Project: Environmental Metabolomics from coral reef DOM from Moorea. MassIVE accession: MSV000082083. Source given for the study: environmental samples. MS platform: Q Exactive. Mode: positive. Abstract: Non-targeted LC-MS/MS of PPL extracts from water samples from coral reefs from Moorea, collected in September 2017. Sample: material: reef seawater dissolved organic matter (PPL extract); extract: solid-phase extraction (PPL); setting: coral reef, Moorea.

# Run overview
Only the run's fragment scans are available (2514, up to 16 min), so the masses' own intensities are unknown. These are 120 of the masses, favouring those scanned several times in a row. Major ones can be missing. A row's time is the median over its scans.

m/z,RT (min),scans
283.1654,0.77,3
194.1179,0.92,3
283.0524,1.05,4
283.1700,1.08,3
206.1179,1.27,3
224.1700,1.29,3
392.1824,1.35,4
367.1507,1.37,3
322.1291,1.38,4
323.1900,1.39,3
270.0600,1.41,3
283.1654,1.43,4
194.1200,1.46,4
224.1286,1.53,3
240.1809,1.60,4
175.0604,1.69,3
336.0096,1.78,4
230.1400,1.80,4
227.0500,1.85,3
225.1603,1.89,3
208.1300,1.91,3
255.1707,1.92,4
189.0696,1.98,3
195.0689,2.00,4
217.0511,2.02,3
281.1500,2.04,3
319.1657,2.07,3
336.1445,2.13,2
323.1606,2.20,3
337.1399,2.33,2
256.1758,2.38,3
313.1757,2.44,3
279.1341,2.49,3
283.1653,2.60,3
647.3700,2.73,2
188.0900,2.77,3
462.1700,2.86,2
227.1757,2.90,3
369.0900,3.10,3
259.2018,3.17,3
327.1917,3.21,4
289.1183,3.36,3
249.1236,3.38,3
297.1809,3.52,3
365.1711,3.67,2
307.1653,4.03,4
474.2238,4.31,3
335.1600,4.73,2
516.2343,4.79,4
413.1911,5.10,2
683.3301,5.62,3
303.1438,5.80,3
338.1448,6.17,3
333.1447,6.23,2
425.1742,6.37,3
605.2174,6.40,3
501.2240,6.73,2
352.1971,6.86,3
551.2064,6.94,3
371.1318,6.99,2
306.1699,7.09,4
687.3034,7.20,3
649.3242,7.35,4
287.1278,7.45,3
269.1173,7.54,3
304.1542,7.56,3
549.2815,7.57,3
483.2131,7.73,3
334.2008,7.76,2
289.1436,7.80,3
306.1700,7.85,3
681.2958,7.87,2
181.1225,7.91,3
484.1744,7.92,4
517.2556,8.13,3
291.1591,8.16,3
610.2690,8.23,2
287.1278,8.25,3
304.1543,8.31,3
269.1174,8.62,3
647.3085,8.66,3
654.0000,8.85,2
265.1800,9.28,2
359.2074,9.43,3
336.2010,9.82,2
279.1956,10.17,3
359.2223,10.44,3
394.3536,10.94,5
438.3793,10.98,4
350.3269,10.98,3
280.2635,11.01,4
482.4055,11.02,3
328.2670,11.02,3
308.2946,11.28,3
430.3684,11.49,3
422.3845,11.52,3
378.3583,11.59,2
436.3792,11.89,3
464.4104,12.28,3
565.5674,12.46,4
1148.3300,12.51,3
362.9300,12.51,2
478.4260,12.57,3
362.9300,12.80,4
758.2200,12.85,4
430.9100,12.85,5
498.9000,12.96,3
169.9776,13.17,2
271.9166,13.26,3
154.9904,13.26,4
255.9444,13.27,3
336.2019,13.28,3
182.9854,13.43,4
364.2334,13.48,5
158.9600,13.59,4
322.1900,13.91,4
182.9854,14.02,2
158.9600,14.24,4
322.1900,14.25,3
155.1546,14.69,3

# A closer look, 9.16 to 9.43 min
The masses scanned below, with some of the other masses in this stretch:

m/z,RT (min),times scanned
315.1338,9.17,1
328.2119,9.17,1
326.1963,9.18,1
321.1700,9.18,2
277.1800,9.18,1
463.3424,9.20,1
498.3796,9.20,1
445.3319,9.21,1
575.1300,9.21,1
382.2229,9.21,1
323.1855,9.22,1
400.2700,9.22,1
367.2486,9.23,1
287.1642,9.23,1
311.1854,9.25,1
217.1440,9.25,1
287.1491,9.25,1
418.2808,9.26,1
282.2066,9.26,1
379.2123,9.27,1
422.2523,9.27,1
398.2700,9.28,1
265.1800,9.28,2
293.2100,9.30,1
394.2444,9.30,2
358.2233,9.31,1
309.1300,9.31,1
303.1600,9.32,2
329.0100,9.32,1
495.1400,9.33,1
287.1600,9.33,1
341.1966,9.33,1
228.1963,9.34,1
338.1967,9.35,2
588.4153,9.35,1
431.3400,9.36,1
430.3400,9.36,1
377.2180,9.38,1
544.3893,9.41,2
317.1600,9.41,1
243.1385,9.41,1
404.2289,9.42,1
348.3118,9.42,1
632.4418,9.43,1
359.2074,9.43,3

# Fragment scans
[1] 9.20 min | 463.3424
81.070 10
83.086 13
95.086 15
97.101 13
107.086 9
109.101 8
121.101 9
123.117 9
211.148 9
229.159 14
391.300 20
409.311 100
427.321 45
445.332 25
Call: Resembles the [M+H]+ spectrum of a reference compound (CC(CCC(=O)O)C1CCC2C3C(=O)C(O)C4CC(O)CCC4(C)C3CCC12C, m/z 407.2792); the precursor differs by +C4H8. Formula C28H46O5, [M+H]+. The formula is firmer than the structure.
Peak formulas, by exact mass: m/z 445.332 C28H45O4+ loss of H2O; m/z 427.321 C28H43O3+ loss of 2 H2O; m/z 409.311 C28H41O2+ loss of 3 H2O; m/z 391.300 C28H39O+; m/z 229.159 C16H21O+; m/z 211.148 C16H19+; m/z 121.101 C9H13+; m/z 109.101 C8H13+; m/z 107.086 C8H11+; m/z 95.086 C7H11+; m/z 81.070 C6H9+

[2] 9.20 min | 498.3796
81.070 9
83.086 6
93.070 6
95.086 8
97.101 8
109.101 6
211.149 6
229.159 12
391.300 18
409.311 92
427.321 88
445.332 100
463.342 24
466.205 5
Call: Ion C28H52NO6+, likely [M+NH4]+ of C28H48O6; structure open. Likely class: Steroids and steroid derivatives.
Peak formulas, by exact mass: m/z 463.342 C28H47O5+ loss of H2O + NH3; m/z 445.332 C28H45O4+ loss of 2 H2O + NH3; m/z 427.321 C28H43O3+; m/z 409.311 C28H41O2+; m/z 229.159 C16H21O+; m/z 211.149 C16H19+; m/z 109.101 C8H13+; m/z 97.101 C7H13+; m/z 95.086 C7H11+; m/z 93.070 C7H9+; m/z 83.086 C6H11+; m/z 81.070 C6H9+
Possible structures for C28H48O6 [M+NH4]+ (probability): CC(C)C(CCC(C)C1CCC2C3C(O)CC4CC(O)C(O)CC4(C)C3CC(O)C12C)C(=O)O 6%; CC(CCC(C)(O)C(C)C(=O)O)C1CCC2C3C(O)CC4CC(O)CCC4(C)C3CC(O)C12C 4%; none of these 90%

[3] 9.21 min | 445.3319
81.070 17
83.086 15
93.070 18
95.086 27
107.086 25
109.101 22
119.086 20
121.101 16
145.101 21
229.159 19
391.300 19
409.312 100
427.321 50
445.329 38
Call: Appears at about the same time as scan 1, and together they fit one molecule, C28H46O5, as [M+H]+ there and [M+H-H2O]+ here. The ion is then C28H45O4+.
Peak formulas, by exact mass: m/z 445.329 C28H45O4+ (precursor); m/z 427.321 C28H43O3+ loss of H2O; m/z 409.312 C28H41O2+ loss of 2 H2O; m/z 391.300 C28H39O+ loss of 3 H2O; m/z 229.159 C16H21O+; m/z 145.101 C11H13+; m/z 121.101 C9H13+; m/z 119.086 C9H11+; m/z 109.101 C8H13+; m/z 107.086 C8H11+; m/z 95.086 C7H11+; m/z 93.070 C7H9+; m/z 83.086 C6H11+; m/z 81.070 C6H9+

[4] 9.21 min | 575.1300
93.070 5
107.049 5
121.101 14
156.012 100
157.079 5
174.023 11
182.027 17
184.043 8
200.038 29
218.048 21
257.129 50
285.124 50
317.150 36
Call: Fragments with one fitting formula: 121.101 C9H13+, 107.049 C7H7O+, 93.070 C7H9+. No confident formula. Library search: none.

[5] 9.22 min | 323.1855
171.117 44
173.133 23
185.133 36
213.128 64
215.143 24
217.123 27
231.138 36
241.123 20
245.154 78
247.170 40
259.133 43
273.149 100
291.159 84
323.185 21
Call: Composition C18H27O5+; not identified further.
Peak formulas, by exact mass: m/z 323.185 C18H27O5+ (precursor); m/z 291.159 C17H23O4+ loss of CH4O; m/z 273.149 C17H21O3+; m/z 259.133 C16H19O3+; m/z 247.170 C16H23O2+ loss of C2H4O3; m/z 245.154 C16H21O2+ loss of C2H6O3; m/z 241.123 C16H17O2+; m/z 231.138 C15H19O2+ loss of C3H8O3; m/z 217.123 C14H17O2+ loss of C4H10O3; m/z 215.143 C15H19O+ loss of C3H8O4; m/z 213.128 C15H17O+; m/z 185.133 C14H17+ loss of C4H10O5; m/z 173.133 C13H17+ loss of C5H10O5; m/z 171.117 C13H15+ loss of C5H12O5

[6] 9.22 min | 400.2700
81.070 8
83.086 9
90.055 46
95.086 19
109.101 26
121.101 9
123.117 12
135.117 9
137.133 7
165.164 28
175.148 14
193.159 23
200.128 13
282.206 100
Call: Ion C21H38NO6+, likely [M+H]+ of C21H37NO6; structure open.
Peak formulas, by exact mass: m/z 282.206 C16H28NO3+ loss of C5H10O3; m/z 200.128 C10H18NO3+; m/z 193.159 C13H21O+; m/z 175.148 C13H19+; m/z 165.164 C12H21+; m/z 137.133 C10H17+; m/z 135.117 C10H15+; m/z 123.117 C9H15+; m/z 121.101 C9H13+; m/z 109.101 C8H13+; m/z 95.086 C7H11+; m/z 90.055 C3H8NO2+; m/z 83.086 C6H11+; m/z 81.070 C6H9+

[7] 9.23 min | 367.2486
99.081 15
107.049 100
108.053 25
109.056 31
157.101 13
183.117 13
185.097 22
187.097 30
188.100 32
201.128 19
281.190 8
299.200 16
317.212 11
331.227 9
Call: Ion formula probably C21H35O5+. Another ion of the same compound would help confirm this.
Peak formulas, by exact mass: m/z 331.227 C21H31O3+ loss of 2 H2O; m/z 317.212 C20H29O3+; m/z 299.200 C20H27O2+; m/z 281.190 C20H25O+; m/z 201.128 C14H17O+; m/z 187.097 C9H15O4+ loss of C12H20O; m/z 185.097 C13H13O+; m/z 183.117 C14H15+; m/z 157.101 C12H13+; m/z 107.049 C7H7O+; m/z 99.081 C6H11O+

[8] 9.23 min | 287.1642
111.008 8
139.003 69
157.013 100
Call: Ion formula probably C18H23O3+. A better scan would help confirm this. Some main peaks are unassigned, so the spectrum may be mixed.

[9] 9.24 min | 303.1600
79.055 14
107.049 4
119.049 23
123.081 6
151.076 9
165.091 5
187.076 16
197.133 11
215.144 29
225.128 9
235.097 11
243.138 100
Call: Composition C18H23O4+; not identified further.
Peak formulas, by exact mass: m/z 243.138 C16H19O2+ loss of C2H4O2; m/z 235.097 C13H15O4+ loss of C5H8; m/z 225.128 C16H17O+ loss of C2H6O3; m/z 215.144 C15H19O+ loss of C3H4O3; m/z 197.133 C15H17+ loss of C3H6O4; m/z 187.076 C12H11O2+ loss of C6H12O2; m/z 165.091 C10H13O2+ loss of C8H10O2; m/z 151.076 C9H11O2+ loss of C9H12O2; m/z 123.081 C8H11O+ loss of C10H12O3; m/z 119.049 C8H7O+ loss of C10H16O3; m/z 107.049 C7H7O+ loss of C11H16O3; m/z 79.055 C6H7+

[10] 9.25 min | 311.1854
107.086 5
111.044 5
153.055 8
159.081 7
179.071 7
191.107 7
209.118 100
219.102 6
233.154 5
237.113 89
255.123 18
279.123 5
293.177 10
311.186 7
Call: Ion formula probably C17H27O5+.
Peak formulas, by exact mass: m/z 311.186 C17H27O5+ (precursor); m/z 255.123 C13H19O5+ loss of C4H8; m/z 237.113 C13H17O4+ loss of C4H10O; m/z 233.154 C15H21O2+ loss of C2H6O3; m/z 209.118 C12H17O3+ loss of C5H10O2; m/z 191.107 C12H15O2+ loss of C5H12O3; m/z 179.071 C10H11O3+ loss of C7H16O2; m/z 159.081 C11H11O+; m/z 153.055 C8H9O3+ loss of C9H18O2; m/z 111.044 C6H7O2+; m/z 107.086 C8H11+

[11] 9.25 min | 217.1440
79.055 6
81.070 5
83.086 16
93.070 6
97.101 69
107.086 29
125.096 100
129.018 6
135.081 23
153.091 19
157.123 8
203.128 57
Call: [M+H]+ of C11H20O4, probably Dimethyl azelate, COC(=O)CCCCCCCC(=O)OC. Likely class: Fatty Acyls.
Peak formulas, by exact mass: m/z 203.128 C10H19O4+ loss of CH2; m/z 157.123 C9H17O2+ loss of C2H4O2; m/z 153.091 C9H13O2+; m/z 135.081 C9H11O+; m/z 125.096 C8H13O+ loss of C3H8O3; m/z 107.086 C8H11+; m/z 97.101 C7H13+ loss of C4H8O4; m/z 93.070 C7H9+; m/z 83.086 C6H11+ loss of C5H10O4; m/z 81.070 C6H9+ loss of C5H12O4; m/z 79.055 C6H7+
Possible structures for C11H20O4 [M+H]+ (probability): Dimethyl azelate, COC(=O)CCCCCCCC(=O)OC 71%; 10-Methoxy-10-oxodecanoic acid, COC(=O)CCCCCCCCC(=O)O 4%; none of these 25%

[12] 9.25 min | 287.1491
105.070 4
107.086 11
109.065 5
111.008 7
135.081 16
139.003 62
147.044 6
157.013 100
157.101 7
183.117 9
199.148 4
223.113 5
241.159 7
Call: Composition C14H23O6+; not identified further. Likely class: Carboxylic acids and derivatives.
Peak formulas, by exact mass: m/z 157.101 C12H13+; m/z 157.013 C6H5O5+ loss of C8H18O; m/z 147.044 C9H7O2+; m/z 135.081 C9H11O+ loss of C5H12O5; m/z 111.008 C5H3O3+ loss of C9H20O3; m/z 109.065 C7H9O+ loss of C7H14O5; m/z 107.086 C8H11+ loss of C6H12O6; m/z 105.070 C8H9+ loss of C6H14O6

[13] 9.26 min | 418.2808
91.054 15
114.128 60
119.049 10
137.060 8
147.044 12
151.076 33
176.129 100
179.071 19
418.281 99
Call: Ion formula probably C21H40NO7+. Another ion of the same compound would help confirm this.
Peak formulas, by exact mass: m/z 418.281 C21H40NO7+ (precursor); m/z 179.071 C10H11O3+; m/z 176.129 C8H18NO3+; m/z 151.076 C9H11O2+; m/z 147.044 C9H7O2+; m/z 137.060 C8H9O2+; m/z 119.049 C8H7O+; m/z 114.128 C7H16N+; m/z 91.054 C7H7+

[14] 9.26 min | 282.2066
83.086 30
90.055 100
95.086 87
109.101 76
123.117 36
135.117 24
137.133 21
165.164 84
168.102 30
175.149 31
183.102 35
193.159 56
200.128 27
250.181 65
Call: Composition C16H28NO3+; not identified further.
Peak formulas, by exact mass: m/z 250.181 C15H24NO2+ loss of CH4O; m/z 200.128 C10H18NO3+ loss of C6H10; m/z 193.159 C13H21O+ loss of C3H7NO2; m/z 183.102 C10H15O3+ loss of C6H13N; m/z 175.149 C13H19+ loss of C3H9NO3; m/z 168.102 C9H14NO2+ loss of C7H14O; m/z 165.164 C12H21+ loss of C4H7NO3; m/z 137.133 C10H17+ loss of C6H11NO3; m/z 135.117 C10H15+ loss of C6H13NO3; m/z 123.117 C9H15+ loss of C7H13NO3; m/z 109.101 C8H13+ loss of C8H15NO3; m/z 95.086 C7H11+ loss of C9H17NO3; m/z 90.055 C3H8NO2+ loss of C13H20O; m/z 83.086 C6H11+ loss of C10H17NO3

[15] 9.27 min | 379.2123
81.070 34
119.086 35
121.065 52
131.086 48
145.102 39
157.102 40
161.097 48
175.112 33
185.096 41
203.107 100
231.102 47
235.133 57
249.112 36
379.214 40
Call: Composition C21H31O6+; not identified further.
Peak formulas, by exact mass: m/z 379.214 C21H31O6+ (precursor); m/z 249.112 C14H17O4+ loss of C7H14O2; m/z 235.133 C14H19O3+ loss of C7H12O3; m/z 231.102 C14H15O3+ loss of C7H16O3; m/z 203.107 C13H15O2+ loss of C8H16O4; m/z 185.096 C13H13O+ loss of C8H18O5; m/z 175.112 C12H15O+; m/z 161.097 C11H13O+; m/z 157.102 C12H13+; m/z 145.102 C11H13+; m/z 131.086 C10H11+; m/z 121.065 C8H9O+; m/z 119.086 C9H11+; m/z 81.070 C6H9+

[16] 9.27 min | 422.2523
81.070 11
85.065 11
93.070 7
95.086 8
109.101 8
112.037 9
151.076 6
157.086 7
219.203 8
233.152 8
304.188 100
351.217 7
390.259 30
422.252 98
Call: Elutes with scan 6, and together they fit one molecule, C21H37NO6, as [M+H]+ there and [M+Na]+ here. Going by this scan only: Fragments with one fitting formula: 157.086 C8H13O3+, 151.076 C9H11O2+, 109.101 C8H13+, 95.086 C7H11+, 93.070 C7H9+, 85.065 C5H9O+, 81.070 C6H9+. No confident formula. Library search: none.

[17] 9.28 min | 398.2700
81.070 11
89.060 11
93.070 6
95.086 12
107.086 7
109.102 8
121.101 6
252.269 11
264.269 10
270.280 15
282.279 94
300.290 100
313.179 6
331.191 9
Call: Fragments with one fitting formula: 121.101 C9H13+, 109.102 C8H13+, 107.086 C8H11+, 95.086 C7H11+, 93.070 C7H9+, 89.060 C4H9O2+, 81.070 C6H9+. No confident formula. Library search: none.

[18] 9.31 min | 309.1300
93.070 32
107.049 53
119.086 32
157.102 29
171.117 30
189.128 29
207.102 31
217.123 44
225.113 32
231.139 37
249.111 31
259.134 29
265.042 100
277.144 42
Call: Fragments with one fitting formula: 171.117 C13H15+, 157.102 C12H13+, 119.086 C9H11+, 107.049 C7H7O+, 93.070 C7H9+. No confident formula. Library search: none.

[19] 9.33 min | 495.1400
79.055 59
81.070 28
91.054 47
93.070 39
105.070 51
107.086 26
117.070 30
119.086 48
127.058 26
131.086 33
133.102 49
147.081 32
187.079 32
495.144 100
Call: Fragments with one fitting formula: 133.102 C10H13+, 131.086 C10H11+, 119.086 C9H11+, 117.070 C9H9+, 107.086 C8H11+, 105.070 C8H9+, 93.070 C7H9+, 91.054 C7H7+, 81.070 C6H9+, 79.055 C6H7+. Commonly read as 91.054 (benzyl or tropylium), though other structures fit. No confident formula. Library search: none.

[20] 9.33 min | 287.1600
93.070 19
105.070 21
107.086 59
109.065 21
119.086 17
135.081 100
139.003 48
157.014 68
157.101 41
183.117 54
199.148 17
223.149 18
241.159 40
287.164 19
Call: Fragments with one fitting formula: 157.014 C6H5O5+, 135.081 C9H11O+, 119.086 C9H11+, 109.065 C7H9O+, 107.086 C8H11+, 105.070 C8H9+, 93.070 C7H9+. No confident formula. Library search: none.

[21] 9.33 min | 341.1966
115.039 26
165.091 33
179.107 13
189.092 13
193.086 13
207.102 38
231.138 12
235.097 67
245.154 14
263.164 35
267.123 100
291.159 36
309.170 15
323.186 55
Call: Composition C18H29O6+; not identified further.
Peak formulas, by exact mass: m/z 323.186 C18H27O5+ loss of H2O; m/z 309.170 C17H25O5+ loss of CH4O; m/z 291.159 C17H23O4+; m/z 267.123 C14H19O5+ loss of C4H10O; m/z 263.164 C16H23O3+ loss of C2H6O3; m/z 245.154 C16H21O2+; m/z 231.138 C15H19O2+; m/z 207.102 C12H15O3+ loss of C6H14O3; m/z 193.086 C11H13O3+ loss of C7H16O3; m/z 179.107 C11H15O2+ loss of C7H14O4; m/z 165.091 C10H13O2+ loss of C8H16O4; m/z 115.039 C5H7O3+

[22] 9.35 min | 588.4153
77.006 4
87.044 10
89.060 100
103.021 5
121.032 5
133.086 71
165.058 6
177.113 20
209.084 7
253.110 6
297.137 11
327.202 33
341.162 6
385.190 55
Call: Ion formula probably C28H62NO9S+.
Peak formulas, by exact mass: m/z 327.202 C14H31O8+; m/z 297.137 C12H25O6S+; m/z 209.084 C8H17O4S+; m/z 177.113 C8H17O4+; m/z 165.058 C6H13O3S+; m/z 133.086 C6H13O3+; m/z 121.032 C4H9O2S+; m/z 103.021 C4H7OS+; m/z 89.060 C4H9O2+; m/z 87.044 C4H7O2+; m/z 77.006 C2H5OS+

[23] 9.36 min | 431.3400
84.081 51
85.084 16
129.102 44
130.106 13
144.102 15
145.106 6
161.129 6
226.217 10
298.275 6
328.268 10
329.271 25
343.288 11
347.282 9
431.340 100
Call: Fragments with one fitting formula: 161.129 C7H17N2O2+, 144.102 C7H14NO2+, 129.102 C6H13N2O+, 84.081 C5H10N+. Commonly read as 84.081 (lysine or pipecolate immonium), though other structures fit. Ranked ion formulas (unconfirmed): C25H43N4O2+ 0.27. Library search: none.

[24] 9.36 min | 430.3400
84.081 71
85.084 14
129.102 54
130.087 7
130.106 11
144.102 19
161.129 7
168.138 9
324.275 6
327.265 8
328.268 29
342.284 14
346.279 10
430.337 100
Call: Fragments with one fitting formula: 161.129 C7H17N2O2+, 144.102 C7H14NO2+, 130.087 C6H12NO2+, 129.102 C6H13N2O+, 84.081 C5H10N+. Commonly read as 84.081 (lysine or pipecolate immonium), though other structures fit. No confident formula. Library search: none.

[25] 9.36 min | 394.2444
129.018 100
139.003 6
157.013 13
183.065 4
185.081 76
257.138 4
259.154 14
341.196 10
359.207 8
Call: Ion C18H36NO8+, likely [M+NH4]+ of C18H32O8; structure open. Likely class: Carboxylic acids and derivatives.
Peak formulas, by exact mass: m/z 359.207 C18H31O7+ loss of H2O + NH3; m/z 341.196 C18H29O6+ loss of 2 H2O + NH3; m/z 259.154 C13H23O5+ loss of C5H13NO3; m/z 185.081 C9H13O4+; m/z 183.065 C9H11O4+; m/z 157.013 C6H5O5+; m/z 129.018 C5H5O4+

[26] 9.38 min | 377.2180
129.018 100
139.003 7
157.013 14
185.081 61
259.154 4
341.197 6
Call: Appears at about the same time as scan 25, and the two masses fit one molecule, C18H32O8, as [M+NH4]+ there and [M+H]+ here. So this ion is probably C18H33O8+.
Peak formulas, by exact mass: m/z 341.197 C18H29O6+ loss of 2 H2O; m/z 259.154 C13H23O5+ loss of C5H10O3; m/z 185.081 C9H13O4+ loss of C9H20O4; m/z 157.013 C6H5O5+; m/z 129.018 C5H5O4+

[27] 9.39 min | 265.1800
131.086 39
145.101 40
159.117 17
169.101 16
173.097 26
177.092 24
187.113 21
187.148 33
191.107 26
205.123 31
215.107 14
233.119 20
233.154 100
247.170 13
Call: Composition C16H25O3+; not identified further.
Peak formulas, by exact mass: m/z 247.170 C16H23O2+ loss of H2O; m/z 233.154 C15H21O2+ loss of CH4O; m/z 205.123 C13H17O2+ loss of C3H8O; m/z 191.107 C12H15O2+ loss of C4H10O; m/z 187.148 C14H19+ loss of C2H6O3; m/z 187.113 C13H15O+; m/z 177.092 C11H13O2+ loss of C5H12O; m/z 169.101 C13H13+; m/z 159.117 C12H15+ loss of C4H10O3; m/z 145.101 C11H13+ loss of C5H12O3; m/z 131.086 C10H11+ loss of C6H14O3

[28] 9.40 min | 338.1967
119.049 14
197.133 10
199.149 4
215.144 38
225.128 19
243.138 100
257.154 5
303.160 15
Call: Composition C18H28NO5+; not identified further.
Peak formulas, by exact mass: m/z 303.160 C18H23O4+ loss of H2O + NH3; m/z 257.154 C17H21O2+; m/z 243.138 C16H19O2+; m/z 225.128 C16H17O+; m/z 215.144 C15H19O+ loss of C3H9NO4; m/z 199.149 C15H19+ loss of C3H9NO5; m/z 197.133 C15H17+; m/z 119.049 C8H7O+

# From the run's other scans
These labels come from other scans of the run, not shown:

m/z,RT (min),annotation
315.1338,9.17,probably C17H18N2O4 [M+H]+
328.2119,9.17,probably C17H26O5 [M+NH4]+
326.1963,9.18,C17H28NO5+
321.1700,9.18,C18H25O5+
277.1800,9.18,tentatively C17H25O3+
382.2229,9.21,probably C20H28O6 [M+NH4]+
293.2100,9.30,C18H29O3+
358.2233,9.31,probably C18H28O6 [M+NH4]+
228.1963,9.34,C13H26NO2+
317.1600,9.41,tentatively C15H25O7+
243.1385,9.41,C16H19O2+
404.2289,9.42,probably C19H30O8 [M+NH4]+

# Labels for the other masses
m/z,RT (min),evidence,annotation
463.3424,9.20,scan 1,probably C28H46O5 [M+H]+
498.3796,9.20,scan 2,probably C28H48O6 [M+NH4]+
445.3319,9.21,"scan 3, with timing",probably [M+H-H2O]+ of the molecule that gives 463.3424 (C28H46O5)
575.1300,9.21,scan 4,unassigned
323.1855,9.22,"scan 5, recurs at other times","C18H27O5+ (perhaps background, or a peak's tail)"
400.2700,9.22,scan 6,probably C21H37NO6 [M+H]+
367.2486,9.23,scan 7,tentatively C21H35O5+
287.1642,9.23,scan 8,tentatively C18H23O3+ (the spectrum may be mixed)
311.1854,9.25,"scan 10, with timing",probably [M+H]+ of the molecule that gives 328.2119 (C17H26O5)
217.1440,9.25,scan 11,"likely Dimethyl azelate, C11H20O4 [M+H]+"
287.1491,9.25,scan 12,C14H23O6+
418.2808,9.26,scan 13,tentatively C21H40NO7+
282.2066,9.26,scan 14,C16H28NO3+
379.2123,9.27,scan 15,C21H31O6+
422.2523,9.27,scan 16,unassigned
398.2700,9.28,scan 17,unassigned
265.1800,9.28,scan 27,C16H25O3+
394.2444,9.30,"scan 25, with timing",probably [M+NH4]+ of the molecule that gives 377.2180 (C18H32O8)
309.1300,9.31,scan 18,unassigned
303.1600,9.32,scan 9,C18H23O4+
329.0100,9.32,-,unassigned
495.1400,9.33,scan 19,unassigned
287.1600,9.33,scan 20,unassigned
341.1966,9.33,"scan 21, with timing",probably [M+H]+ of the molecule that gives 358.2233 (C18H28O6)
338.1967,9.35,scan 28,C18H28NO5+
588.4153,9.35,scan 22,tentatively C28H62NO9S+
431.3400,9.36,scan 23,unassigned
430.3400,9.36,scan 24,unassigned
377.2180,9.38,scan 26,probably C18H32O8 [M+H]+
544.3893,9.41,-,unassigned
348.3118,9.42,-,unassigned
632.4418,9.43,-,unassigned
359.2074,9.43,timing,probably [M+H-H2O]+ of the molecule that gives 377.2180 (C18H32O8)

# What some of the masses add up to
- At 9.17 min, 2 masses probably come from one molecule, C17H26O5: 328.2119 [M+NH4]+ and 311.1854 [M+H]+.
- At 9.20 min, 2 masses probably come from one molecule, C28H46O5: 463.3424 [M+H]+ and 445.3319 [M+H-H2O]+.
- At 9.31 min, 2 masses probably come from one molecule, C18H28O6: 358.2233 [M+NH4]+ and 341.1966 [M+H]+.
- At 9.38 min, 3 masses probably come from one molecule, C18H32O8: 377.2180 [M+H]+, 394.2444 [M+NH4]+ and 359.2074 [M+H-H2O]+.